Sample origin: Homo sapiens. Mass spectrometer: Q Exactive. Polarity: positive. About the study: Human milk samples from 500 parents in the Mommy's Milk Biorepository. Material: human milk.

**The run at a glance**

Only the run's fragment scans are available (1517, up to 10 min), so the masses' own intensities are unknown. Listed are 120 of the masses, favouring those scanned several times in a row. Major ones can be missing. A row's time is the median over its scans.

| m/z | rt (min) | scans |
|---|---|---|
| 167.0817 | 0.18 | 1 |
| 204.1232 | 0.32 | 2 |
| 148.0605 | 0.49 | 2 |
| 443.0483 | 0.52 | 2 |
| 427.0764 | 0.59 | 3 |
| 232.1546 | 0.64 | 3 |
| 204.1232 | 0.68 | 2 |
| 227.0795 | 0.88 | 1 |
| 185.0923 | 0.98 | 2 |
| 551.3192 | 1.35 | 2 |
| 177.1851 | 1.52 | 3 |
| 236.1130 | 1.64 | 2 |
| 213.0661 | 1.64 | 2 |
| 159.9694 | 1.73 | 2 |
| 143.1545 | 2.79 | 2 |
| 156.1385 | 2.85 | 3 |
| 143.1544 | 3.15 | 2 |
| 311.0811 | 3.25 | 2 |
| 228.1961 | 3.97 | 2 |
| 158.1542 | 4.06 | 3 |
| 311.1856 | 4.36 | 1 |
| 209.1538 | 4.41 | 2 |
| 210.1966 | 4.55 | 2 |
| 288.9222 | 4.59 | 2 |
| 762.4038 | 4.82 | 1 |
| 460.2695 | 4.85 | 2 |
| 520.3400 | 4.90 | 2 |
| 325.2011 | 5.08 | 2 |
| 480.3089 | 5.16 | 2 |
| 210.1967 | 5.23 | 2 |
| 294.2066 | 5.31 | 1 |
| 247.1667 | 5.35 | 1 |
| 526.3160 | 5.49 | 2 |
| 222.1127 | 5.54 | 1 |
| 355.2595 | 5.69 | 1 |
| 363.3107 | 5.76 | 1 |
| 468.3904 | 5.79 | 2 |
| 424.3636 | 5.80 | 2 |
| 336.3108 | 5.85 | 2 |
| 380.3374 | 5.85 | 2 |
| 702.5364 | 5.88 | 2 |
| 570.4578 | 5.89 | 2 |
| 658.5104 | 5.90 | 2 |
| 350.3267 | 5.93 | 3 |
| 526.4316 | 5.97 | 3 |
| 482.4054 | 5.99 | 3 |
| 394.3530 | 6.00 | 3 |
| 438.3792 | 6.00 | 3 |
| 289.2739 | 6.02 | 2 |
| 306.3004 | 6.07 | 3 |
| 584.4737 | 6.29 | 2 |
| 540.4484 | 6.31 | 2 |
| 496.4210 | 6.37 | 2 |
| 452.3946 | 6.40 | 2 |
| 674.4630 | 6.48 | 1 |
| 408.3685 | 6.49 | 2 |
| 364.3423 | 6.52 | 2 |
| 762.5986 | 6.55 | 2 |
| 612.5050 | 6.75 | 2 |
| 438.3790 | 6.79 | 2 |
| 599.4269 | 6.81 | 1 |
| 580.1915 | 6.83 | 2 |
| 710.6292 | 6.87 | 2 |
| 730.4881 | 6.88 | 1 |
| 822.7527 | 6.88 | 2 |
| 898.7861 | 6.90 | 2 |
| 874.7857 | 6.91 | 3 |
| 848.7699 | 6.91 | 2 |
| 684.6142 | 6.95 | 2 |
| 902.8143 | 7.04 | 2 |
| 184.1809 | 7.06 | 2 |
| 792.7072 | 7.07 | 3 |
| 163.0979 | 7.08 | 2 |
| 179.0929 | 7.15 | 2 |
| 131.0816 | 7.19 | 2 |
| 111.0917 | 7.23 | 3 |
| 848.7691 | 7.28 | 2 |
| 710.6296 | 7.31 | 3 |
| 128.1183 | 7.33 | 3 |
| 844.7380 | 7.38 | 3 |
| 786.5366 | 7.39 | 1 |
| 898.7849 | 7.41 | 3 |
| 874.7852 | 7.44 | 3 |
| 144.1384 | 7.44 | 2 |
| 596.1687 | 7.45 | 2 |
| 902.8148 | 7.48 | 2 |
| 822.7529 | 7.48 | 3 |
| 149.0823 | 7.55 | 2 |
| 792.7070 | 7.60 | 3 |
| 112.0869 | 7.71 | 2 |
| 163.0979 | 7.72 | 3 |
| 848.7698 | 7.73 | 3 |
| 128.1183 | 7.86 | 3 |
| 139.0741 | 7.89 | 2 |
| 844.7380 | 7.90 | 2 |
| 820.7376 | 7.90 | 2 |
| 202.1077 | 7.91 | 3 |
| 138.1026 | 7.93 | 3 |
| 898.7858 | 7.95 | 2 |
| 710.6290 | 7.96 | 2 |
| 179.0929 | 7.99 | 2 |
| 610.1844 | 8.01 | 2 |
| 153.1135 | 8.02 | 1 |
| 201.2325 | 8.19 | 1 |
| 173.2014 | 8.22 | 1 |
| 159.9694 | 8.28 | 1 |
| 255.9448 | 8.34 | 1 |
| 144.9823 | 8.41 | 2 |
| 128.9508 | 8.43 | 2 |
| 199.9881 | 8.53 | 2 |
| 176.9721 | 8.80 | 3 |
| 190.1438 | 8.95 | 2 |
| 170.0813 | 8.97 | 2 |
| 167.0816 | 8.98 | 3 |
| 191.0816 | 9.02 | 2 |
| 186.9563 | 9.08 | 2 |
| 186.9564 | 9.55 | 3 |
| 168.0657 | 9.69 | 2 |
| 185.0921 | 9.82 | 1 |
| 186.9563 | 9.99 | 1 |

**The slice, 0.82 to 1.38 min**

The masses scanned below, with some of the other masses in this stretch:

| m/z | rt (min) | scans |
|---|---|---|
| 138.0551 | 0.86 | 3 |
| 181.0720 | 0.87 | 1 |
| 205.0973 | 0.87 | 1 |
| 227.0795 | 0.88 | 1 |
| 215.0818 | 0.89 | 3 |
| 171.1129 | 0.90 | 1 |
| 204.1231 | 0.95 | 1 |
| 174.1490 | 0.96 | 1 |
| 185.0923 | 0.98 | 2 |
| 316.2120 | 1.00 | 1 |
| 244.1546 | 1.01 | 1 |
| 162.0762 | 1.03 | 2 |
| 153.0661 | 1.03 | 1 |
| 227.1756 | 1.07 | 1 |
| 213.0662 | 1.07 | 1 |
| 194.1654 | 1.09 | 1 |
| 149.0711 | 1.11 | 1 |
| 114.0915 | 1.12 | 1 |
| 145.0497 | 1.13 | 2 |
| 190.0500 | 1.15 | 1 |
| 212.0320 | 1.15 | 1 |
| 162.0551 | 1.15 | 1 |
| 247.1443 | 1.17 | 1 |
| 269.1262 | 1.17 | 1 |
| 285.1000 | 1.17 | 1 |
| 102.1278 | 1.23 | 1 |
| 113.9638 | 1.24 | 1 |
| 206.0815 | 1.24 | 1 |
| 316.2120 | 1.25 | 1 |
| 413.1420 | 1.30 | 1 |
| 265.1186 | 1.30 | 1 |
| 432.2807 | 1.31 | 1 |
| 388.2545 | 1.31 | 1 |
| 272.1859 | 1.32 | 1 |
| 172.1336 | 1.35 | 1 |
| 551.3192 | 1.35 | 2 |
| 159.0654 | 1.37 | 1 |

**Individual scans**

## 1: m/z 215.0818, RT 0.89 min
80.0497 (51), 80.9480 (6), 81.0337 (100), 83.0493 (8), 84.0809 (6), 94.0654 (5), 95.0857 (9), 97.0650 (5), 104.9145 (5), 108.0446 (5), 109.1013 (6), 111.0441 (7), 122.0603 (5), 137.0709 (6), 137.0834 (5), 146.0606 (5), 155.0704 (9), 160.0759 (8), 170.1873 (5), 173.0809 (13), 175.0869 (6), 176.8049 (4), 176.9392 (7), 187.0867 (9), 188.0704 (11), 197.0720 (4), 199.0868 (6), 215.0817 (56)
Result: Ion formula C12H11N2O2+; adduct and structure open. Estimated probability 0.98.
Assigned peaks: 215.0817 precursor; 197.0720 C12H9N2O+ (loss of H2O); 188.0704 C11H10NO2+ (loss of HCN); 187.0867 C11H11N2O+ (loss of CO); 160.0759 C10H10NO+ (loss of C2HNO); 146.0606 C9H8NO+ (loss of C3H3NO); 122.0603 C7H8NO+ (loss of C5H3NO); 111.0441 C6H7O2+; 108.0446 C6H6NO+; 94.0654 C6H8N+; 83.0493 C5H7O+; 81.0337 C5H5O+; 80.0497 C5H6N+

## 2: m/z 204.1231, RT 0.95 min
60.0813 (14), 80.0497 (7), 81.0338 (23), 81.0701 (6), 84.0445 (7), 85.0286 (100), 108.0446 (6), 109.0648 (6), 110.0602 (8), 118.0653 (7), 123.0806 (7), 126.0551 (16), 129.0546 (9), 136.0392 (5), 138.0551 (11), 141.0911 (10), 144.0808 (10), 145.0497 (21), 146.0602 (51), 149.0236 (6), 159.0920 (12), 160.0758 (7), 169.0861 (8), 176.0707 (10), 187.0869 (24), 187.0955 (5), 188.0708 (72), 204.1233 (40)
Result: Ion formula C9H18NO4+; adduct and structure open. Estimated probability 1.00.
Possible structures (probability): Acetylcarnitine, CC(=O)OC(CC(=O)O)C[N+](C)(C)C as [M+H]+: 0.11; 4-acetyloxy-4-oxo-1-(trimethylazaniumyl)butan-2-olate, CC(=O)OC(=O)CC([O-])C[N+](C)(C)C as [M+H]+: 0.03; none of these: 0.86
Assigned peaks: 204.1233 precursor; 169.0861 C9H13O3+ (loss of H2O + NH3); 145.0497 C6H9O4+ (loss of C3H9N); 141.0911 C8H13O2+ (loss of CH5NO2); 138.0551 C7H8NO2+; 129.0546 C6H9O3+ (loss of C3H9NO); 126.0551 C6H8NO2+; 123.0806 C8H11O+; 118.0653 C8H8N+; 110.0602 C6H8NO+; 109.0648 C7H9O+; 108.0446 C6H6NO+; 85.0286 C4H5O2+; 84.0445 C4H6NO+; 81.0701 C6H9+; 81.0338 C5H5O+; 80.0497 C5H6N+; 60.0813 C3H10N+

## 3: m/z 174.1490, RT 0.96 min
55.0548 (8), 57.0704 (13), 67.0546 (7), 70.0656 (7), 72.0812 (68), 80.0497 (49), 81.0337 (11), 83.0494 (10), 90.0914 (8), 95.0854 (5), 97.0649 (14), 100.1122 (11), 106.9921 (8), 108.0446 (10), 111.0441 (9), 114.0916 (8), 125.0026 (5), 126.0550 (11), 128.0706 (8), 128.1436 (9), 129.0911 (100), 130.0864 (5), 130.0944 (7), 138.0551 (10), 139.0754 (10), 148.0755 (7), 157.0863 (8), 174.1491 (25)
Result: Ion C9H20NO2+, likely [M+H]+ of C9H19NO2; structure open. Estimated probability 0.94.
Assigned peaks: 174.1491 precursor; 130.0864 C6H12NO2+ (loss of C3H8); 129.0911 C7H13O2+ (loss of C2H7N); 128.1436 C8H18N+ (loss of CH2O2); 114.0916 C6H12NO+ (loss of C3H8O); 100.1122 C6H14N+ (loss of C3H6O2); 97.0649 C6H9O+; 95.0854 C7H11+; 90.0914 C4H12NO+ (loss of C5H8O); 83.0494 C5H7O+; 81.0337 C5H5O+; 80.0497 C5H6N+; 72.0812 C4H10N+; 70.0656 C4H8N+; 67.0546 C5H7+; 57.0704 C4H9+; 55.0548 C4H7+

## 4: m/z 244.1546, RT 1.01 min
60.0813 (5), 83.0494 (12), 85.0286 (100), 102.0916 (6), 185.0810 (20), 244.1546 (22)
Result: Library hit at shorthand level: CAR 5:1 | C12H22NO4 | [M]+.
Assigned peaks: 244.1546 precursor; 185.0810 C9H13O4+ (loss of C3H9N); 85.0286 C4H5O2+; 83.0494 C5H7O+; 60.0813 C3H10N+

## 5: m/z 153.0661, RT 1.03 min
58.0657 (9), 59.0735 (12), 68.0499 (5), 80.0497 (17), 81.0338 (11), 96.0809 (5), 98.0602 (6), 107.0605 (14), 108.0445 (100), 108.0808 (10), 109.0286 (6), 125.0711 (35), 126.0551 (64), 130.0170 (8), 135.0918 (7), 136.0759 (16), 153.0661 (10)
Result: Ion C7H9N2O2+, likely [M+H]+ of C7H8N2O2; structure open. Estimated probability 0.85.
Assigned peaks: 153.0661 precursor; 126.0551 C6H8NO2+ (loss of HCN); 125.0711 C6H9N2O+ (loss of CO); 109.0286 C6H5O2+ (loss of CH4N2); 108.0445 C6H6NO+ (loss of CH3NO); 107.0605 C6H7N2+ (loss of CH2O2); 98.0602 C5H8NO+ (loss of C2HNO); 81.0338 C5H5O+ (loss of C2H4N2O); 80.0497 C5H6N+ (loss of C2H3NO2); 68.0499 C4H6N+ (loss of C3H3NO2)

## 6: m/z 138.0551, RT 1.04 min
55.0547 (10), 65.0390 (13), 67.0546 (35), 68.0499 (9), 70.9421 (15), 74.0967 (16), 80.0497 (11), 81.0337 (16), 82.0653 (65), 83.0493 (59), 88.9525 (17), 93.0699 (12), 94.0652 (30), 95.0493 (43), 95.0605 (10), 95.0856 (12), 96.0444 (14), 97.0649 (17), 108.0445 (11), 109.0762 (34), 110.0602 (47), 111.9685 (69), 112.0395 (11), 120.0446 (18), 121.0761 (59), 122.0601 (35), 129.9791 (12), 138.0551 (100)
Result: Ion formula C7H8NO2+; adduct and structure open. Estimated probability 0.99.
Assigned peaks: 138.0551 precursor; 120.0446 C7H6NO+ (loss of H2O); 112.0395 C5H6NO2+ (loss of C2H2); 110.0602 C6H8NO+ (loss of CO); 108.0445 C6H6NO+ (loss of CH2O); 96.0444 C5H6NO+ (loss of C2H2O); 95.0493 C6H7O+ (loss of HNCO); 94.0652 C6H8N+ (loss of CO2); 83.0493 C5H7O+ (loss of C2HNO); 82.0653 C5H8N+ (loss of C2O2); 81.0337 C5H5O+ (loss of C2H3NO); 80.0497 C5H6N+ (loss of C2H2O2); 68.0499 C4H6N+ (loss of C3H2O2); 67.0546 C5H7+ (loss of C2HNO2); 65.0390 C5H5+ (loss of C2H3NO2); 55.0547 C4H7+ (loss of C3HNO2)

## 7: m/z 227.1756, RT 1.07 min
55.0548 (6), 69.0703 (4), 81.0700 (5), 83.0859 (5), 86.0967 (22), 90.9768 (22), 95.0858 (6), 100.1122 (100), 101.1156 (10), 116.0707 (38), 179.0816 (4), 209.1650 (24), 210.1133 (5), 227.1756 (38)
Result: Ion formula C12H23N2O2+; adduct and structure open. This scan alone may not settle the call. Estimated probability 0.92.
Assigned peaks: 227.1756 precursor; 209.1650 C12H21N2O+ (loss of H2O); 116.0707 C5H10NO2+; 100.1122 C6H14N+; 95.0858 C7H11+; 86.0967 C5H12N+; 83.0859 C6H11+; 81.0700 C6H9+; 69.0703 C5H9+; 55.0548 C4H7+

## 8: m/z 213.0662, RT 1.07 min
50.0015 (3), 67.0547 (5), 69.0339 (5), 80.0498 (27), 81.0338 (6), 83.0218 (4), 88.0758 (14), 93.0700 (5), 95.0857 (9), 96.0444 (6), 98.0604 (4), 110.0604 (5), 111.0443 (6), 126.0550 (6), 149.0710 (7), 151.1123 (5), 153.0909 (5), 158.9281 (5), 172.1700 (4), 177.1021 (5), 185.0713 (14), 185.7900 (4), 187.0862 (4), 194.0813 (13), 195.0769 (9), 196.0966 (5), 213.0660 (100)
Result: Tentative composition C12H9N2O2+.

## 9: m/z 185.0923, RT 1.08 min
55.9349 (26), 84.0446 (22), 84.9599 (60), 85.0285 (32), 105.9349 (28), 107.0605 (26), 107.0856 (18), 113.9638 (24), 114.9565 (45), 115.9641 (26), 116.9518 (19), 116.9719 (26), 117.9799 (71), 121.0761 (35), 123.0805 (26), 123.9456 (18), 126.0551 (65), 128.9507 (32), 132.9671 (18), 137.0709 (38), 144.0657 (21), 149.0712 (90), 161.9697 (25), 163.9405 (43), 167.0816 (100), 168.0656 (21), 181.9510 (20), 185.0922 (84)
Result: Ion formula C8H13N2O3+; adduct and structure open.

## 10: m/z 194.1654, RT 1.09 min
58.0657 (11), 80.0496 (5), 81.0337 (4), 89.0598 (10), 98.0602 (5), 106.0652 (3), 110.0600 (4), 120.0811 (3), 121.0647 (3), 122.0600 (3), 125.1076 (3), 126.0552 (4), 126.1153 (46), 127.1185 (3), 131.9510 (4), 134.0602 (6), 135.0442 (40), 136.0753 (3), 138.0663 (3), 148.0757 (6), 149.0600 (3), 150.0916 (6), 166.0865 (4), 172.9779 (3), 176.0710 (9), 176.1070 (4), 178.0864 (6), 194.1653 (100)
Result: Tentative composition C11H20N3+. This spectrum alone may not be enough to confirm it.

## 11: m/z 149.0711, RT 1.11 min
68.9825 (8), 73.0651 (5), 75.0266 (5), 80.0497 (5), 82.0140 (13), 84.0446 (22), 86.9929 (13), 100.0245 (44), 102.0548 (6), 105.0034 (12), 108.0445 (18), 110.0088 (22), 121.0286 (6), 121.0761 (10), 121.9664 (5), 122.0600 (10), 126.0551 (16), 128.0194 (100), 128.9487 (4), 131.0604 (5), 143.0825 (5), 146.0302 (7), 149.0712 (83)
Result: Ion formula C8H9N2O+; adduct and structure open. This scan alone may not settle the call. Some main peaks are unassigned, so the spectrum may be mixed.

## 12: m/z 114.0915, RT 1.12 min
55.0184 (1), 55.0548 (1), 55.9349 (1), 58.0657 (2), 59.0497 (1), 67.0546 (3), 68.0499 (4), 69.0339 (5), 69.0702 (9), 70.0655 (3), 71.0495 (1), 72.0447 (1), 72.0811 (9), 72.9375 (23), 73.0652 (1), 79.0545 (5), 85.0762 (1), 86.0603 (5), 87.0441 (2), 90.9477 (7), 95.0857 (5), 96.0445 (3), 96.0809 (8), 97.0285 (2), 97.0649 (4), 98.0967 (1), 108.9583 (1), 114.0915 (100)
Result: Ion C6H12NO+, likely [M+H]+ of C6H11NO; structure open. Estimated probability 0.80.
Possible structures for C6H11NO [M+H]+ (probability): Caprolactam, OC1=NCCCCC1: 0.13; 3-iminohexan-2-one, CCCC(=N)C(C)=O: 0.05; none of these: 0.82
Assigned peaks: 114.0915 precursor; 97.0649 C6H9O+ (loss of NH3); 96.0809 C6H10N+ (loss of H2O); 86.0603 C4H8NO+ (loss of C2H4); 79.0545 C6H7+ (loss of H2O + NH3); 73.0652 C4H9O+ (loss of C2H3N); 72.0811 C4H10N+ (loss of C2H2O); 72.0447 C3H6NO+ (loss of C3H6); 71.0495 C4H7O+ (loss of C2H5N); 70.0655 C4H8N+ (loss of C2H4O); 69.0702 C5H9+ (loss of CH3NO); 69.0339 C4H5O+ (loss of C2H7N); 68.0499 C4H6N+ (loss of C2H6O); 67.0546 C5H7+ (loss of CH5NO); 59.0497 C3H7O+ (loss of C3H5N); 58.0657 C3H8N+ (loss of C3H4O); 55.0548 C4H7+ (loss of C2H5NO); 55.0184 C3H3O+ (loss of C3H9N)

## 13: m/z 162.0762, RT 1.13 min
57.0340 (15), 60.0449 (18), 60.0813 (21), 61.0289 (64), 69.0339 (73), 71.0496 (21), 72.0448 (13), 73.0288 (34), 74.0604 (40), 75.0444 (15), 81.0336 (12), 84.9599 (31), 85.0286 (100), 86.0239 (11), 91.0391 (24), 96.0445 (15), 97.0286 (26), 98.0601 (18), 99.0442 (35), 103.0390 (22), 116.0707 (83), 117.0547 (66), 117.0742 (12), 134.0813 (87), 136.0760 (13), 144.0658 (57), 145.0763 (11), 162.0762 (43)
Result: Ion formula C6H12NO4+; adduct and structure open. Estimated probability 1.00.
Assigned peaks: 162.0762 precursor; 144.0658 C6H10NO3+ (loss of H2O); 134.0813 C5H12NO3+ (loss of CO); 117.0547 C5H9O3+ (loss of CH3NO); 116.0707 C5H10NO2+ (loss of CH2O2); 103.0390 C4H7O3+ (loss of C2H5NO); 99.0442 C5H7O2+ (loss of CH5NO2); 98.0601 C5H8NO+ (loss of CH2O2 + H2O); 97.0286 C5H5O2+; 96.0445 C5H6NO+; 91.0391 C3H7O3+ (loss of C3H5NO); 86.0239 C3H4NO2+ (loss of C3H8O2); 85.0286 C4H5O2+ (loss of C2H7NO2); 81.0336 C5H5O+; 75.0444 C3H7O2+ (loss of C3H5NO2); 74.0604 C3H8NO+ (loss of C3H4O3); 73.0288 C3H5O2+ (loss of C3H7NO2); 72.0448 C3H6NO+ (loss of C3H6O3); 71.0496 C4H7O+ (loss of C2H5NO3); 69.0339 C4H5O+ (loss of C2H7NO3); 61.0289 C2H5O2+; 60.0813 C3H10N+; 60.0449 C2H6NO+; 57.0340 C3H5O+

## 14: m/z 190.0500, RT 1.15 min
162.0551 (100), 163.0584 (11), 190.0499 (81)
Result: Ion C10H8NO3+, likely [M+H]+ of C10H7NO3; structure open. Estimated probability 0.86.
Possible structures for C10H7NO3 [M+H]+ (probability): Kynurenic acid, O=C(O)c1cc(=O)c2ccccc2[nH]1: 0.13; none of these: 0.87
Assigned peaks: 190.0499 precursor; 162.0551 C9H8NO2+ (loss of CO)

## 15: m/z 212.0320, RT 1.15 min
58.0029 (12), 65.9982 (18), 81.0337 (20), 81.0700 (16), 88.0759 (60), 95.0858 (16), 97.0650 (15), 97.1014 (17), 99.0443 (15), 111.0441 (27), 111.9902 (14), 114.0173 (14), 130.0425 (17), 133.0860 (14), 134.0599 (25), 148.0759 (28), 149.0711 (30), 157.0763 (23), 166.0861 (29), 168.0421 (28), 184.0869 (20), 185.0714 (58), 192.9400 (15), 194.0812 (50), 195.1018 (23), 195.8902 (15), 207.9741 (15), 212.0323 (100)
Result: Elutes with scan 14, and the two masses fit one molecule, C10H7NO3, as [M+H]+ there and [M+Na]+ here. The ion is then C10H7NNaO3+.

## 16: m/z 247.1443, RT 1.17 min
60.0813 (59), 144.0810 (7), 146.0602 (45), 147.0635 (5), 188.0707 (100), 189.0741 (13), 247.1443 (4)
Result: [M+H]+, C14H18N2O2, C[N+](C)(C)C(Cc1c[nH]c2ccccc12)C(=O)[O-], Hypaphorine [level 2].
Assigned peaks: 247.1443 precursor; 188.0707 C11H10NO2+ (loss of C3H9N); 146.0602 C9H8NO+; 144.0810 C10H10N+; 60.0813 C3H10N+ protonated trimethylamine

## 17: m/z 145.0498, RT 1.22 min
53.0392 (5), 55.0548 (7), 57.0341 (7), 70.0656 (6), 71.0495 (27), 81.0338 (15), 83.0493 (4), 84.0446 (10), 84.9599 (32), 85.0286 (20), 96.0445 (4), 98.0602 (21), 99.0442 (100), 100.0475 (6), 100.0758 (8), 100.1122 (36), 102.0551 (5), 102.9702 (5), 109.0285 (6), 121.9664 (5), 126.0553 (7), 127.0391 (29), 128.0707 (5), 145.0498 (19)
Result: Ion formula C6H9O4+; adduct and structure open. Estimated probability 1.00.
Assigned peaks: 145.0498 precursor; 127.0391 C6H7O3+ (loss of H2O); 109.0285 C6H5O2+ (loss of 2 H2O); 99.0442 C5H7O2+ (loss of CH2O2); 85.0286 C4H5O2+ (loss of C2H4O2); 83.0493 C5H7O+ (loss of CH2O3); 81.0338 C5H5O+ (loss of CH2O2 + H2O); 71.0495 C4H7O+ (loss of C2H2O3); 57.0341 C3H5O+ (loss of C3H4O3); 55.0548 C4H7+ (loss of C2H2O4); 53.0392 C4H5+ (loss of C2H4O4)

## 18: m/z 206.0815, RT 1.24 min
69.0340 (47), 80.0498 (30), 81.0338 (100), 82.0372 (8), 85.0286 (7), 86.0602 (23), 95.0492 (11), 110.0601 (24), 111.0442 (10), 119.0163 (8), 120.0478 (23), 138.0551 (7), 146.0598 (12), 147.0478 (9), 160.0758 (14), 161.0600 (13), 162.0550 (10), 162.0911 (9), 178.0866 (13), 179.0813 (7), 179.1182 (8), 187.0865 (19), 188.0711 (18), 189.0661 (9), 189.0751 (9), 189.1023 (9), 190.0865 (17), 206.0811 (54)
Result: Ion formula C11H12NO3+; adduct and structure open. Estimated probability 0.96.
Assigned peaks: 206.0811 precursor; 188.0711 C11H10NO2+ (loss of H2O); 178.0866 C10H12NO2+ (loss of CO); 162.0911 C10H12NO+ (loss of CO2); 162.0550 C9H8NO2+ (loss of C2H4O); 161.0600 C10H9O2+ (loss of CH3NO); 160.0758 C10H10NO+ (loss of CH2O2); 146.0598 C9H8NO+ (loss of C2H4O2); 138.0551 C7H8NO2+ (loss of C4H4O); 111.0442 C6H7O2+ (loss of C5H5NO); 110.0601 C6H8NO+ (loss of C5H4O2); 95.0492 C6H7O+; 86.0602 C4H8NO+; 85.0286 C4H5O2+; 81.0338 C5H5O+; 80.0498 C5H6N+; 69.0340 C4H5O+

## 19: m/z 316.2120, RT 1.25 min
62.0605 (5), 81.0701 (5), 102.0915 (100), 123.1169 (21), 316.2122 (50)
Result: Ion C16H30NO5+, likely [M+H]+ of C16H29NO5; structure open. Estimated probability 0.92.
Possible structures for C16H29NO5 [M+H]+ (probability): COC(=O)CCC(=O)OCCN1C(C)(C)CC(O)CC1(C)C: 0.11; CC1(C)CC(OC(=O)CCCC(=O)O)CC(C)(C)N1CCO (in silico): 0.03; COC(=O)CCC(=O)OC1CC(C)(C)N(CCO)C(C)(C)C1 (in silico): 0.03; none of these: 0.83
Assigned peaks: 316.2122 precursor; 123.1169 C9H15+; 102.0915 C5H12NO+; 81.0701 C6H9+; 62.0605 C2H8NO+

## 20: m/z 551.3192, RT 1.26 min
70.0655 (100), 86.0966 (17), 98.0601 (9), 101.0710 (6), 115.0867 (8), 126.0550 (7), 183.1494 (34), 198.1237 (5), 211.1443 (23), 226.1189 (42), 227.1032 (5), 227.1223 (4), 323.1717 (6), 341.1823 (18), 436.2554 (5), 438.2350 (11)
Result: Ion C26H43N6O7+, likely [M+H]+ of C26H42N6O7; structure open. Estimated probability 1.00.
Assigned peaks: 438.2350 C20H32N5O6+; 436.2554 C21H34N5O5+; 341.1823 C15H25N4O5+; 323.1717 C15H23N4O4+; 227.1032 C10H15N2O4+; 226.1189 C10H16N3O3+; 211.1443 C11H19N2O2+; 198.1237 C9H16N3O2+; 183.1494 C10H19N2O+; 126.0550 C6H8NO2+; 115.0867 C5H11N2O+; 101.0710 C4H9N2O+; 98.0601 C5H8NO+; 86.0966 C5H12N+; 70.0655 C4H8N+

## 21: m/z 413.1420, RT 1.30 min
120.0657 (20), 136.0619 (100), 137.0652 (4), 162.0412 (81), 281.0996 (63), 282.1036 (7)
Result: [M+H]+ of N6-Threonylcarbamoyladenosine (C15H20N6O8); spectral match. CC(O)C(NC(=O)Nc1ncnc2c1ncn2C1OC(CO)C(O)C1O)C(=O)O.
Assigned peaks: 281.0996 C10H13N6O4+ (piece *n1cnc2c(NC(=O)NC(C(=O)O)C(C)O)ncnc21); 162.0412 C6H4N5O+; 136.0619 C5H6N5+ protonated adenine; 120.0657 C4H10NO3+ (piece *NC(C(=O)O)C(C)O)

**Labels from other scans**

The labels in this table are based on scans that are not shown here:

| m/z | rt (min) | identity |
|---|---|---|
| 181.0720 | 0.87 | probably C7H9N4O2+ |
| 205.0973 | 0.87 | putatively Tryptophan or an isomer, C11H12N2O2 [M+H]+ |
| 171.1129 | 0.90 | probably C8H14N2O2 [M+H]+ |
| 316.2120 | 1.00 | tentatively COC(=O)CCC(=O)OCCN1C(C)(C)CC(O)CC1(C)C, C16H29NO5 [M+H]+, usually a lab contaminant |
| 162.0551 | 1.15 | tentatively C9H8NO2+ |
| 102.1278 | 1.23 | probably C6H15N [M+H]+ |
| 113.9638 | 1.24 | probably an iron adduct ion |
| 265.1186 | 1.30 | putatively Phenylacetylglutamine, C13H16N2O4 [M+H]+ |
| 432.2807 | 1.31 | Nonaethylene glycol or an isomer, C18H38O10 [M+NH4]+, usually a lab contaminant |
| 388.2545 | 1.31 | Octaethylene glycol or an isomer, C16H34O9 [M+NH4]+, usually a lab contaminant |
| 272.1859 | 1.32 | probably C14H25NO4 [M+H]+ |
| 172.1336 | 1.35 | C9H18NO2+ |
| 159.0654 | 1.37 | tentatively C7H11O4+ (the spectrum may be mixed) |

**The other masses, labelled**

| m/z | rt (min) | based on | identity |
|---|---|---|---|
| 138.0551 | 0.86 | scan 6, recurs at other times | C7H8NO2+ (perhaps background, or a peak's tail) |
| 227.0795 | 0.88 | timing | probably [M+Na]+ of the molecule that gives 205.0973 (putatively Tryptophan or an isomer) |
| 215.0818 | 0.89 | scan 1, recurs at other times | C12H11N2O2+ (perhaps background, or a peak's tail) |
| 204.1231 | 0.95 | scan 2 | C9H18NO4+ |
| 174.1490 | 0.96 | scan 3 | probably C9H19NO2 [M+H]+ |
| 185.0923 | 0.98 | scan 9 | probably C8H13N2O3+ |
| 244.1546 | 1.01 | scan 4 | putatively CAR 5:1, C12H22NO4 [M]+ |
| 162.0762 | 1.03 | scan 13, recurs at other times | C6H12NO4+ (perhaps background, or a peak's tail) |
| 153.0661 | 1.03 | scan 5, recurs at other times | probably C7H8N2O2 [M+H]+ (perhaps background, or a peak's tail) |
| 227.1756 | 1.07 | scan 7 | probably C12H23N2O2+ |
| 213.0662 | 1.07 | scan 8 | tentatively C12H9N2O2+ |
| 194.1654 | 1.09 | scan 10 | tentatively C11H20N3+ |
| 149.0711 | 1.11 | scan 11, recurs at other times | probably C8H9N2O+ (the spectrum may be mixed) (perhaps background, or a peak's tail) |
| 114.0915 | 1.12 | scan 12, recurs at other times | probably C6H11NO [M+H]+ (perhaps background, or a peak's tail) |
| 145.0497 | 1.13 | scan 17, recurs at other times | C6H9O4+ (perhaps background, or a peak's tail) |
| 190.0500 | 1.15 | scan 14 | probably C10H7NO3 [M+H]+ |
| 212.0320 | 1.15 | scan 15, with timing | probably [M+Na]+ of the molecule that gives 190.0500 (C10H7NO3) |
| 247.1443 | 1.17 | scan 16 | putatively Hypaphorine, C14H18N2O2 [M+H]+ |
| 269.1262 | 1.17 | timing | probably [M+Na]+ of the molecule that gives 247.1443 (putatively Hypaphorine) |
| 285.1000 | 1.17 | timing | probably [M+K]+ of the molecule that gives 247.1443 (putatively Hypaphorine) |
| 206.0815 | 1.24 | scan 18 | C11H12NO3+ |
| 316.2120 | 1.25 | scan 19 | probably C16H29NO5 [M+H]+ |
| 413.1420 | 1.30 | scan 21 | putatively N6-Threonylcarbamoyladenosine, C15H20N6O8 [M+H]+ |
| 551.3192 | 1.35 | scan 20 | probably C26H42N6O7 [M+H]+ |

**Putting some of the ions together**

- At 0.87 min, 2 masses probably come from one molecule, putatively Tryptophan or an isomer (C11H12N2O2): 205.0973 [M+H]+ and 227.0795 [M+Na]+.
- At 1.15 min, 2 masses probably come from one molecule, C10H7NO3: 190.0500 [M+H]+ and 212.0320 [M+Na]+.
- At 1.17 min, 3 masses probably come from one molecule, putatively Hypaphorine (C14H18N2O2): 247.1443 [M+H]+, 269.1262 [M+Na]+ and 285.1000 [M+K]+.